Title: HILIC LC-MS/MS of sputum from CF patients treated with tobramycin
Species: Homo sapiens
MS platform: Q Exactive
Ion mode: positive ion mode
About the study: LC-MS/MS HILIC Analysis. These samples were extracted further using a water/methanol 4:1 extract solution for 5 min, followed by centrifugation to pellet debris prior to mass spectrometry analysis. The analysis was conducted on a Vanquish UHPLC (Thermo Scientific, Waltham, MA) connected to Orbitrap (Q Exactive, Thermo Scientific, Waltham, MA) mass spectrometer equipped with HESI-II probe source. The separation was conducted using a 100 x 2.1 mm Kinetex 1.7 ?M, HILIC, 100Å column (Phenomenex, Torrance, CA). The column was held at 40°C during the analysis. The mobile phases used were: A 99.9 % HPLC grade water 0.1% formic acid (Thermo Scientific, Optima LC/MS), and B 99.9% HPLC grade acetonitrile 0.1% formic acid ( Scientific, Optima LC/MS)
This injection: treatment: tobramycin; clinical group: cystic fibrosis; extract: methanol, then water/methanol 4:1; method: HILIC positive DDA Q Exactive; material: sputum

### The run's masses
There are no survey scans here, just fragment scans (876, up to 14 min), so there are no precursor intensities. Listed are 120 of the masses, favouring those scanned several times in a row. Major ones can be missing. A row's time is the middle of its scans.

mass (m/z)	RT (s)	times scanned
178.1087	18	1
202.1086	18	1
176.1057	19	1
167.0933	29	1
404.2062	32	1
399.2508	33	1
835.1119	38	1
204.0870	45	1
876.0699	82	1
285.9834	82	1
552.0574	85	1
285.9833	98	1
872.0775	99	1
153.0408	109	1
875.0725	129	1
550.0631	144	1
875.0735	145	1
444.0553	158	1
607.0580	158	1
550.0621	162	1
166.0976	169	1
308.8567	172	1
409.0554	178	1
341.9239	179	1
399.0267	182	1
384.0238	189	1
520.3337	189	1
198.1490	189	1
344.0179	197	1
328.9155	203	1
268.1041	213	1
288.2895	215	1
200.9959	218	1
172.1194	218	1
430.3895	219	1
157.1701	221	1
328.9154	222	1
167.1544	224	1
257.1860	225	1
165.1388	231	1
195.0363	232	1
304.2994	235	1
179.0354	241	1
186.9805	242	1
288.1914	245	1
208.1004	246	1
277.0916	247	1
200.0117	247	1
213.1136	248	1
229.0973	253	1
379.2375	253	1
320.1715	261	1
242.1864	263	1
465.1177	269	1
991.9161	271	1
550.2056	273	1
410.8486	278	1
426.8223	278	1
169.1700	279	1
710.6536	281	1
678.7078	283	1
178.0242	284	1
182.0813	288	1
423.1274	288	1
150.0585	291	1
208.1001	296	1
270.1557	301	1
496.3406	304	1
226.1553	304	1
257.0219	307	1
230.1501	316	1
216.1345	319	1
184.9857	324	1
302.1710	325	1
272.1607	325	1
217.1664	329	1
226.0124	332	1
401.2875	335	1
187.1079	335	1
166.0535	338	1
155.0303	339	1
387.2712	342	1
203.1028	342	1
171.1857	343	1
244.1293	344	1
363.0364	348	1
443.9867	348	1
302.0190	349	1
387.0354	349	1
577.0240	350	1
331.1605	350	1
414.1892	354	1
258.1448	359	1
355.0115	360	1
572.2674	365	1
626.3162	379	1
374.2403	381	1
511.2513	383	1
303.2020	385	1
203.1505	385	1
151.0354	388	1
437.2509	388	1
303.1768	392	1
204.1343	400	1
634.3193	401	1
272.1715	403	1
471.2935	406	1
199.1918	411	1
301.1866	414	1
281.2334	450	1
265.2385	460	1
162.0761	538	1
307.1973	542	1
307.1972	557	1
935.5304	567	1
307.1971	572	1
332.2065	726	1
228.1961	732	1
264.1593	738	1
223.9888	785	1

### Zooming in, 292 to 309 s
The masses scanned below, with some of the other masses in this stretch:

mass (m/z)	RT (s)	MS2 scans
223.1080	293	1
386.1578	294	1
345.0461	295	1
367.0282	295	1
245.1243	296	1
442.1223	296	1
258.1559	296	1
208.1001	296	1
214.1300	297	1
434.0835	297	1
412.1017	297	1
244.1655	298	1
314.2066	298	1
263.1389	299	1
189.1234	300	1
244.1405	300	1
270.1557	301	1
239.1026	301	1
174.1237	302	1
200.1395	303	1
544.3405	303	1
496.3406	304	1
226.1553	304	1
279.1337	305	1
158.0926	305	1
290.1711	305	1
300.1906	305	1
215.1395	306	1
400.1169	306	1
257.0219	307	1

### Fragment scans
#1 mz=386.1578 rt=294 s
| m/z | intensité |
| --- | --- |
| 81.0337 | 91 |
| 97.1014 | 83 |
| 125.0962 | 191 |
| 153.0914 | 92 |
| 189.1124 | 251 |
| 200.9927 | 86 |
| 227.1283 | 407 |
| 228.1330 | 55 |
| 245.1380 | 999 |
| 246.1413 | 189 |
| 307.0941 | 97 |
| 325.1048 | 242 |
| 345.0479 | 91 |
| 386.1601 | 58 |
Ion formula probably C14H29NO9P+. Confidence 0.80.
Fragment ions:
386.1601 precursor
325.1048 C12H22O8P+ loss of C2H7NO
307.0941 C12H20O7P+
245.1380 C12H21O5+
227.1283 C12H19O4+
189.1124 C9H17O4+
153.0914 C9H13O2+
125.0962 C8H13O+
97.1014 C7H13+
81.0337 C5H5O+

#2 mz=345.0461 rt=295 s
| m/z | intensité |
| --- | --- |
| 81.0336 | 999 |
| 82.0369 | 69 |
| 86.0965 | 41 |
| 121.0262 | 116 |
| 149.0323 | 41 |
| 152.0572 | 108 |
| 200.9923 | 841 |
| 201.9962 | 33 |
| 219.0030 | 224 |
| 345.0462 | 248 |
[M+Na]+ of Thymidine 5'-monophosphate (C10H15N2O8P); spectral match. Cc1cn(C2CC(O)C(COP(=O)(O)O)O2)c(=O)[nH]c1=O. Belongs to Pyrimidine nucleotides.
Fragment ions:
345.0462 precursor
200.9923 C5H7NaO5P+
149.0323 C5H6N2NaO2+
121.0262 C5H6NaO2+
81.0336 C5H5O+

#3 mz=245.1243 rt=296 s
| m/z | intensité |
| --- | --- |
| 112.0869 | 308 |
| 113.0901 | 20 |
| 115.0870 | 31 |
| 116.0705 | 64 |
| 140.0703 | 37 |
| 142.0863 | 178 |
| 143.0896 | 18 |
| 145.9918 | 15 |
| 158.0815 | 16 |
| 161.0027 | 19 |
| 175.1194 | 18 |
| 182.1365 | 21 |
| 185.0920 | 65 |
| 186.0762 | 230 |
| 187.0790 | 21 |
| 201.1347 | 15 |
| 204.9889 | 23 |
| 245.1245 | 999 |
C9H17N4O4+; most likely C9H16N4O4 as [M+H]+. No structure assigned. Confidence 0.94. Class: Carboxylic acids and derivatives.
Possible structures for C9H16N4O4 [M+H]+ (probability):
CC(=O)C(=O)NC(CCCNC(=N)N)C(=O)O (in silico), p=0.05
CC(=O)C(=O)OC(=O)C(N)CCCN=C(N)N, p=0.05
N=C(N)NCCC(O)C(C(=O)O)N1CCC1=O, p=0.04
other, p=0.86
Fragment ions:
245.1245 precursor
201.1347 C8H17N4O2+ loss of CO2
186.0762 C8H12NO4+ loss of CH5N3
185.0920 C8H13N2O3+ loss of CH4N2O
175.1194 C6H15N4O2+ loss of C3H2O2
158.0815 C7H12NO3+ loss of C2H5N3O
142.0863 C7H12NO2+
140.0703 C7H10NO2+
116.0705 C5H10NO2+
115.0870 C5H11N2O+
112.0869 C5H10N3+

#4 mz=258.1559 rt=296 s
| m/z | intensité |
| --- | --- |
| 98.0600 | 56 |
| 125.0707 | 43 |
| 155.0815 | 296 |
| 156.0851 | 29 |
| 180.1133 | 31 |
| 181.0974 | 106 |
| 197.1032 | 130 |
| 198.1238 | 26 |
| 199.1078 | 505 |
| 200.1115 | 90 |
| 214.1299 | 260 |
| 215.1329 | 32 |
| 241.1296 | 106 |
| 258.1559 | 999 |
C10H20N5O3+; most likely C10H19N5O3 as [M+H]+. No structure assigned. Confidence 0.97.
Possible structures for C10H19N5O3 [M+H]+ (probability):
CC(O)C1NC(=O)C(CCCNC(=N)N)NC1=O (in silico), p=0.13
other, p=0.87
Fragment ions:
258.1559 precursor
241.1296 C10H17N4O3+ loss of NH3
214.1299 C8H16N5O2+ loss of C2H4O
199.1078 C9H15N2O3+ loss of CH5N3
198.1238 C9H16N3O2+ loss of CH4N2O
197.1032 C8H13N4O2+ loss of C2H7NO
181.0974 C9H13N2O2+ loss of CH7N3O
180.1133 C9H14N3O+ loss of CH6N2O2
155.0815 C7H11N2O2+
125.0707 C6H9N2O+
98.0600 C5H8NO+

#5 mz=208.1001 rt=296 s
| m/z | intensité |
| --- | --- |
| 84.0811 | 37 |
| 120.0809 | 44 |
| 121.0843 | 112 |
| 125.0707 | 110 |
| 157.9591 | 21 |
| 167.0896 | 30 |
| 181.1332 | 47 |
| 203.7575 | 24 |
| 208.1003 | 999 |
Fragments with one fitting formula: 84.0811 C5H10N+. Commonly read as 84.0811 (lysine or pipecolate immonium), though other structures fit.

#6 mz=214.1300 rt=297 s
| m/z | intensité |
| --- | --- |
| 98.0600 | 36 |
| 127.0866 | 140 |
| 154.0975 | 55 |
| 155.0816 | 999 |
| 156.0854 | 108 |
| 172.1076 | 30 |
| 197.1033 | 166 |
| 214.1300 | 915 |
Composition C8H16N5O2+; not identified further. Confidence 1.00. Class: Carboxylic acids and derivatives.
Fragment ions:
214.1300 precursor
197.1033 C8H13N4O2+ loss of NH3
155.0816 C7H11N2O2+ loss of CH5N3
154.0975 C7H12N3O+ loss of CH4N2O
127.0866 C6H11N2O+ loss of C2H5N3O

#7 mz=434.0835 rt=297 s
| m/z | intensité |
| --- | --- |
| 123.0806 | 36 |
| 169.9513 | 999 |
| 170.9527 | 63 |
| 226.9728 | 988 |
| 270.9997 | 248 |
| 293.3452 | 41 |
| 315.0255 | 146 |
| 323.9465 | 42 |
Reads as inorganic or metal-containing ion. Confidence 0.65.

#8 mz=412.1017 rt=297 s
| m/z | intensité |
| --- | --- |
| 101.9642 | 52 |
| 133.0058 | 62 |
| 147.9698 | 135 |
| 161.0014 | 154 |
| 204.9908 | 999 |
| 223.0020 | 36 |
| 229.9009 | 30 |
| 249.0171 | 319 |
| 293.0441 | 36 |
Candidate ion formulas, none certain: C13H22N3O10S+ 0.31.

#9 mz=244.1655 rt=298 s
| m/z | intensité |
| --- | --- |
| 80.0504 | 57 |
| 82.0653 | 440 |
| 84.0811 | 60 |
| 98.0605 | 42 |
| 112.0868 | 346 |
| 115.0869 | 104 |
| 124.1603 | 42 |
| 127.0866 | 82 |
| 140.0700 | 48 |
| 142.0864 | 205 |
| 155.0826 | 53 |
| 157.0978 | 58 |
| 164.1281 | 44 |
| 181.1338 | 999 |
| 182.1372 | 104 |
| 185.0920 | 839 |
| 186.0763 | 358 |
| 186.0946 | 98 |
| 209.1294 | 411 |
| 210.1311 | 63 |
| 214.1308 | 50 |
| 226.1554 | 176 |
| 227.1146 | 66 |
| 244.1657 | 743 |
Ion formula probably C11H22N3O3+. Confidence 0.56.
Fragment ions:
244.1657 precursor
226.1554 C11H20N3O2+ loss of H2O
209.1294 C11H17N2O2+ loss of H2O + NH3
185.0920 C8H13N2O3+ loss of C3H9N
181.1338 C10H17N2O+ loss of CH5NO2
164.1281 C7H18NO3+ loss of C4H4N2
157.0978 C7H13N2O2+ loss of C4H9NO
142.0864 C7H12NO2+
140.0700 C7H10NO2+
127.0866 C6H11N2O+
115.0869 C5H11N2O+
112.0868 C5H10N3+
98.0605 C5H8NO+
84.0811 C5H10N+
82.0653 C5H8N+
80.0504 C5H6N+

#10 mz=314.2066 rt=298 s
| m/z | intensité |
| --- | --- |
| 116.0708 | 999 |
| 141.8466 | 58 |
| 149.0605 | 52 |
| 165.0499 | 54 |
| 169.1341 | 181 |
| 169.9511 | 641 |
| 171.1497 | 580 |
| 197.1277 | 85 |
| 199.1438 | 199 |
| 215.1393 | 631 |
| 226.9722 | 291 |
C15H28N3O4+; most likely C15H27N3O4 as [M+H]+. No structure assigned. Confidence 0.94.
Fragment ions:
215.1393 C10H19N2O3+ loss of C5H9NO
199.1438 C10H19N2O2+
197.1277 C10H17N2O2+
171.1497 C9H19N2O+
169.1341 C9H17N2O+
149.0605 C9H9O2+
116.0708 C5H10NO2+

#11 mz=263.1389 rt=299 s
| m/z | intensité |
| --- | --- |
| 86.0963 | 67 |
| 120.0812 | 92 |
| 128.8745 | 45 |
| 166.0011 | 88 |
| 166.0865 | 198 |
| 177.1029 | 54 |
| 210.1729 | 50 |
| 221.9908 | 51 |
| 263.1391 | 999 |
Composition C14H19N2O3+; not identified further. This ion alone may not settle the call. Confidence 0.97.
Fragment ions:
263.1391 precursor
177.1029 C10H13N2O+ loss of C4H6O2
166.0865 C9H12NO2+ loss of C5H7NO
120.0812 C8H10N+
86.0963 C5H12N+

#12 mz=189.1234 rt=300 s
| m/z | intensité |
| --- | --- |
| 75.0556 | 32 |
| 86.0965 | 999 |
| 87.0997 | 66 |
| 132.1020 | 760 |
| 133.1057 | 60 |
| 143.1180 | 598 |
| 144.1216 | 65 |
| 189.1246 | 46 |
C8H17N2O3+; most likely C8H16N2O3 as [M+H]+. No structure assigned. Confidence 0.97. Class: Carboxylic acids and derivatives.
Possible structures for C8H16N2O3 [M+H]+ (probability):
Gly-Ile, CCC(C)C(NC(=O)CN)C(=O)O, p=0.15
Gly-Leu, CC(C)CC(NC(=O)CN)C(=O)O, p=0.12
other, p=0.73
Fragment ions:
189.1246 precursor
143.1180 C7H15N2O+ loss of CH2O2
132.1020 C6H14NO2+ loss of C2H3NO
86.0965 C5H12N+

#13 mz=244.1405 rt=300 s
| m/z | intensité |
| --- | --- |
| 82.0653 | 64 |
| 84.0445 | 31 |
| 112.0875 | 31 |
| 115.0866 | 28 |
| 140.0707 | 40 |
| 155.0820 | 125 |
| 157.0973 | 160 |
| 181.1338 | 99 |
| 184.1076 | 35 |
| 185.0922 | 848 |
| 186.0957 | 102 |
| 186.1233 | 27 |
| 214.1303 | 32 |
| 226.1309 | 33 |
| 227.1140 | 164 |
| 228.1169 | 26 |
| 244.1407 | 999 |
C9H18N5O3+; most likely C9H17N5O3 as [M+H]+. No structure assigned. Confidence 0.98. Class: Carboxylic acids and derivatives.
Possible structures for C9H17N5O3 [M+H]+ (probability):
N=C(N)NCCCC1NC(=O)C(CO)NC1=O (in silico), p=0.11
other, p=0.89
Fragment ions:
244.1407 precursor
227.1140 C9H15N4O3+ loss of NH3
185.0922 C8H13N2O3+ loss of CH5N3
184.1076 C8H14N3O2+ loss of CH4N2O
157.0973 C7H13N2O2+ loss of C2H5N3O
155.0820 C7H11N2O2+ loss of C2H7N3O
140.0707 C7H10NO2+
82.0653 C5H8N+

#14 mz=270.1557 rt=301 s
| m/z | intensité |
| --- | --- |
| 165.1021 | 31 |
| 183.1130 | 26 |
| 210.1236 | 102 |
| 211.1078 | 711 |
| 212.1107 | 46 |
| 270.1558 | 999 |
Ion formula probably C11H20N5O3+. Confidence 0.63.
Possible structures for C11H19N5O3 [M+H]+ (probability):
N=C(N)NCCCC1NC(=O)C2CC(O)CN2C1=O (in silico), p=0.06
CC(=O)CC1NC(=O)C(CCCN=C(N)N)NC1=O, p=0.05
other, p=0.89
Fragment ions:
270.1558 precursor
211.1078 C10H15N2O3+ loss of CH5N3
210.1236 C10H16N3O2+ loss of CH4N2O
165.1021 C9H13N2O+

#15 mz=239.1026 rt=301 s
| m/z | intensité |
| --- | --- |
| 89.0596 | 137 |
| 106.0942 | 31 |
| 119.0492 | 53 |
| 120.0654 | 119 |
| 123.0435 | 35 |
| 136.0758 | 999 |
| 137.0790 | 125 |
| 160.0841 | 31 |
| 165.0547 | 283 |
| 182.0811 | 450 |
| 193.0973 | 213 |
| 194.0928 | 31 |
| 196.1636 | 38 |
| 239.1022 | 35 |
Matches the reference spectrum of Gly-Tyr. Formula C11H14N2O4, ion [M+H]+, structure C(Cc1ccc(O)cc1)(NC(=O)CN)C(=O)O. Class: Organic acids and derivatives / Carboxylic acids and derivatives.
Fragment ions:
239.1022 precursor
193.0973 C10H13N2O2+ loss of CH2O2
182.0811 C9H12NO3+ (piece *NC(Cc1ccc(O)cc1)C(=O)O)
165.0547 C9H9O3+ (piece *C(Cc1ccc(O)cc1)C(=O)O)
136.0758 C8H10NO+ tyrosine immonium
123.0435 C7H7O2+
119.0492 C8H7O+

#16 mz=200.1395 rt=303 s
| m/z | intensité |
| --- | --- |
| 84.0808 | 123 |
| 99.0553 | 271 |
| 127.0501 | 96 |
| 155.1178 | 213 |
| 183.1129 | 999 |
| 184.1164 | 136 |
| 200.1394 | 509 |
Composition C9H18N3O2+; not identified further. Confidence 1.00.
Possible structures for C9H17N3O2 [M+H]+ (probability):
3-(4-aminobutyl)-6-methylpiperazine-2,5-dione, CC1NC(=O)C(CCCCN)NC1=O, p=0.42
other, p=0.58
Fragment ions:
200.1394 precursor
183.1129 C9H15N2O2+ loss of NH3
155.1178 C8H15N2O+ loss of CH3NO
127.0501 C5H7N2O2+ loss of C4H11N
99.0553 C4H7N2O+
84.0808 C5H10N+

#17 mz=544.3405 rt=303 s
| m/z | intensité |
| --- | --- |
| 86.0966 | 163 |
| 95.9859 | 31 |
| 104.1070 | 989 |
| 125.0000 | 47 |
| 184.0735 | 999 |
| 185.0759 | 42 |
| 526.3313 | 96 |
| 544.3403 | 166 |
[M+H]+ of LPC 20:4, C28H50NO7P (rule-based lipid annotation).
Fragment ions:
544.3403 precursor
526.3313 C28H49NO6P+ loss of H2O
184.0735 C5H15NO4P+
125.0000 C2H6O4P+
104.1070 C5H14NO+
86.0966 C5H12N+

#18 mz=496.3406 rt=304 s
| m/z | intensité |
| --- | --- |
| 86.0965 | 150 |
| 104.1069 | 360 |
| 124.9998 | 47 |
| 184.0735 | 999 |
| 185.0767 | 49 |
Fragments are those of a lysophosphatidylcholine. Mass fits LPC 16:0, C24H50NO7P, as [M+H]+.
Fragment ions:
184.0735 C5H15NO4P+
124.9998 C2H6O4P+
104.1069 C5H14NO+
86.0965 C5H12N+

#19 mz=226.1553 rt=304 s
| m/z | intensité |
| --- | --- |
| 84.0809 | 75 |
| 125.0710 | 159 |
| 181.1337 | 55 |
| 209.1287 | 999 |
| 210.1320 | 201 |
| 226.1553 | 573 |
C11H20N3O2+; most likely C11H19N3O2 as [M+H]+. No structure assigned. Confidence 0.98. Class: Carboxylic acids and derivatives.
Possible structures for C11H19N3O2 [M+H]+ (probability):
NCCCCC1NC(=O)C2CCCN2C1=O, p=0.40
other, p=0.60
Fragment ions:
226.1553 precursor
209.1287 C11H17N2O2+ loss of NH3
181.1337 C10H17N2O+ loss of CH3NO
125.0710 C6H9N2O+
84.0809 C5H10N+

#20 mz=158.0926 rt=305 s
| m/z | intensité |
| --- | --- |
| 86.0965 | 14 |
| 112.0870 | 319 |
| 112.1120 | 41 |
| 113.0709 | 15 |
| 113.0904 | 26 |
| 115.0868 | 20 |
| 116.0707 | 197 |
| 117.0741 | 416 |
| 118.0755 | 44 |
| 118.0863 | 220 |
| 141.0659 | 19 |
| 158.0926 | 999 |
C6H12N3O2+; most likely C6H11N3O2 as [M+H]+. No structure assigned. Confidence 0.90. Class: Carboxylic acids and derivatives.
Possible structures for C6H11N3O2 [M+H]+ (probability):
NC1=NCCCC(C(=O)O)N1, p=0.06
2-amino-5-(cyanoamino)pentanoic acid, N#CNCCCC(N)C(=O)O, p=0.04
other, p=0.90
Fragment ions:
158.0926 precursor
141.0659 C6H9N2O2+ loss of NH3
118.0863 C5H12NO2+ loss of CN2
116.0707 C5H10NO2+ loss of CH2N2
115.0868 C5H11N2O+ loss of HNCO
112.0870 C5H10N3+ loss of CH2O2

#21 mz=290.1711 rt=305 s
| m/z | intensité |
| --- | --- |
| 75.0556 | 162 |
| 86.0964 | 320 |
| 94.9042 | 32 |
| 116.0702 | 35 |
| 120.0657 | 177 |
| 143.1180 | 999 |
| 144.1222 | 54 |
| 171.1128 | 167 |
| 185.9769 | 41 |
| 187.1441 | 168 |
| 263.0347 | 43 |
C12H24N3O5+; most likely C12H23N3O5 as [M+H]+. No structure assigned. Confidence 0.97.
Possible structures for C12H23N3O5 [M+H]+ (probability):
Gly-Ile-Thr, CCC(C)C(NC(=O)CN)C(=O)NC(C(=O)O)C(C)O, p=0.08
Gly-Leu-Thr, CC(C)CC(NC(=O)CN)C(=O)NC(C(=O)O)C(C)O, p=0.04
other, p=0.88
Fragment ions:
187.1441 C9H19N2O2+
171.1128 C8H15N2O2+
143.1180 C7H15N2O+
120.0657 C4H10NO3+
86.0964 C5H12N+
75.0556 C2H7N2O+

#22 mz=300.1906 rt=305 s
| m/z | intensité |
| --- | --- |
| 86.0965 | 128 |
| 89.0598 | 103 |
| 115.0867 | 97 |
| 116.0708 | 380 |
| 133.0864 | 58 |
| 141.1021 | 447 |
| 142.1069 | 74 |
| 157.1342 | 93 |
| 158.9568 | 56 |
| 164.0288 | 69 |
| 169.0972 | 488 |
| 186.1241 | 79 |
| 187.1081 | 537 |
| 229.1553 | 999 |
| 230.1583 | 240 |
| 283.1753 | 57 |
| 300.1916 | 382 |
Tentatively Ala-Pro-Ile, CCC(C)C(NC(=O)C1CCCN1C(=O)C(C)N)C(=O)O or a related isomer (C14H25N3O4, [M+H]+). Confidence 0.52.
Possible structures for C14H25N3O4 [M+H]+ (probability):
Ala-Pro-Ile, CCC(C)C(NC(=O)C1CCCN1C(=O)C(C)N)C(=O)O, p=0.39
Ala-Pro-Leu, CC(C)CC(NC(=O)C1CCCN1C(=O)C(C)N)C(=O)O, p=0.18
other, p=0.43
Fragment ions:
300.1916 precursor
229.1553 C11H21N2O3+ loss of C3H5NO
187.1081 C8H15N2O3+
186.1241 C8H16N3O2+
169.0972 C8H13N2O2+
157.1342 C8H17N2O+
141.1021 C7H13N2O+
116.0708 C5H10NO2+
115.0867 C5H11N2O+
86.0965 C5H12N+

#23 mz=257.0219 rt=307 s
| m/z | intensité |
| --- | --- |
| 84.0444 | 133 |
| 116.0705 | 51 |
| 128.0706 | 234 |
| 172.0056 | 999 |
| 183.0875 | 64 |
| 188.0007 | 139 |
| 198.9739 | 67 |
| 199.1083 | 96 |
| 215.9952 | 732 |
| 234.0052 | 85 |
Fragments with one fitting formula: 84.0444 C4H6NO+.

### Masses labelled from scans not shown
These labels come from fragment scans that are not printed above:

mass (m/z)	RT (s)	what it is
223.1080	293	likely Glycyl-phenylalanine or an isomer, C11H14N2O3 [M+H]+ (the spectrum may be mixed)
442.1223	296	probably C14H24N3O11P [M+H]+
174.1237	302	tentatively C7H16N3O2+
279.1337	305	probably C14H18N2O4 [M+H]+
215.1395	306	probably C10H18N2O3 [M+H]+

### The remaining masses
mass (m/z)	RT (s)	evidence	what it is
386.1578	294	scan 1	tentatively C14H29NO9P+
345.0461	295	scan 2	putatively Thymidine 5'-monophosphate, C10H15N2O8P [M+Na]+
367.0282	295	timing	probably [M+2Na-H]+ of the molecule that gives 345.0461 (putatively Thymidine 5'-monophosphate)
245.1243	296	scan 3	probably C9H16N4O4 [M+H]+
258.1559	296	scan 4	probably C10H19N5O3 [M+H]+
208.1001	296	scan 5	unlabelled
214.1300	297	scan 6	C8H16N5O2+
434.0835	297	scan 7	probably an inorganic or metal-containing ion
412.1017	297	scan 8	unlabelled
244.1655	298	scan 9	tentatively C11H22N3O3+
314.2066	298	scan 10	probably C15H27N3O4 [M+H]+
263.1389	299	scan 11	probably C14H19N2O3+
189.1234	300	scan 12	probably C8H16N2O3 [M+H]+
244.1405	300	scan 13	probably C9H17N5O3 [M+H]+
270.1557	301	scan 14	tentatively C11H20N5O3+
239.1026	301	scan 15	putatively Gly-Tyr, C11H14N2O4 [M+H]+
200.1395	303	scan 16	C9H18N3O2+
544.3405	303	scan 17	LPC 20:4, C28H50NO7P [M+H]+
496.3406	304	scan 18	LPC 16:0, C24H50NO7P [M+H]+
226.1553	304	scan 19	probably C11H19N3O2 [M+H]+
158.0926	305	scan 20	probably C6H11N3O2 [M+H]+
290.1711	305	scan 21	probably C12H23N3O5 [M+H]+
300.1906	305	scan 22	tentatively Ala-Pro-Ile or an isomer, C14H25N3O4 [M+H]+
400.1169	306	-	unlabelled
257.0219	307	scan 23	unlabelled

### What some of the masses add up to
- At 295 s, 2 masses probably come from one molecule, putatively Thymidine 5'-monophosphate (C10H15N2O8P): 345.0461 [M+Na]+ and 367.0282 [M+2Na-H]+.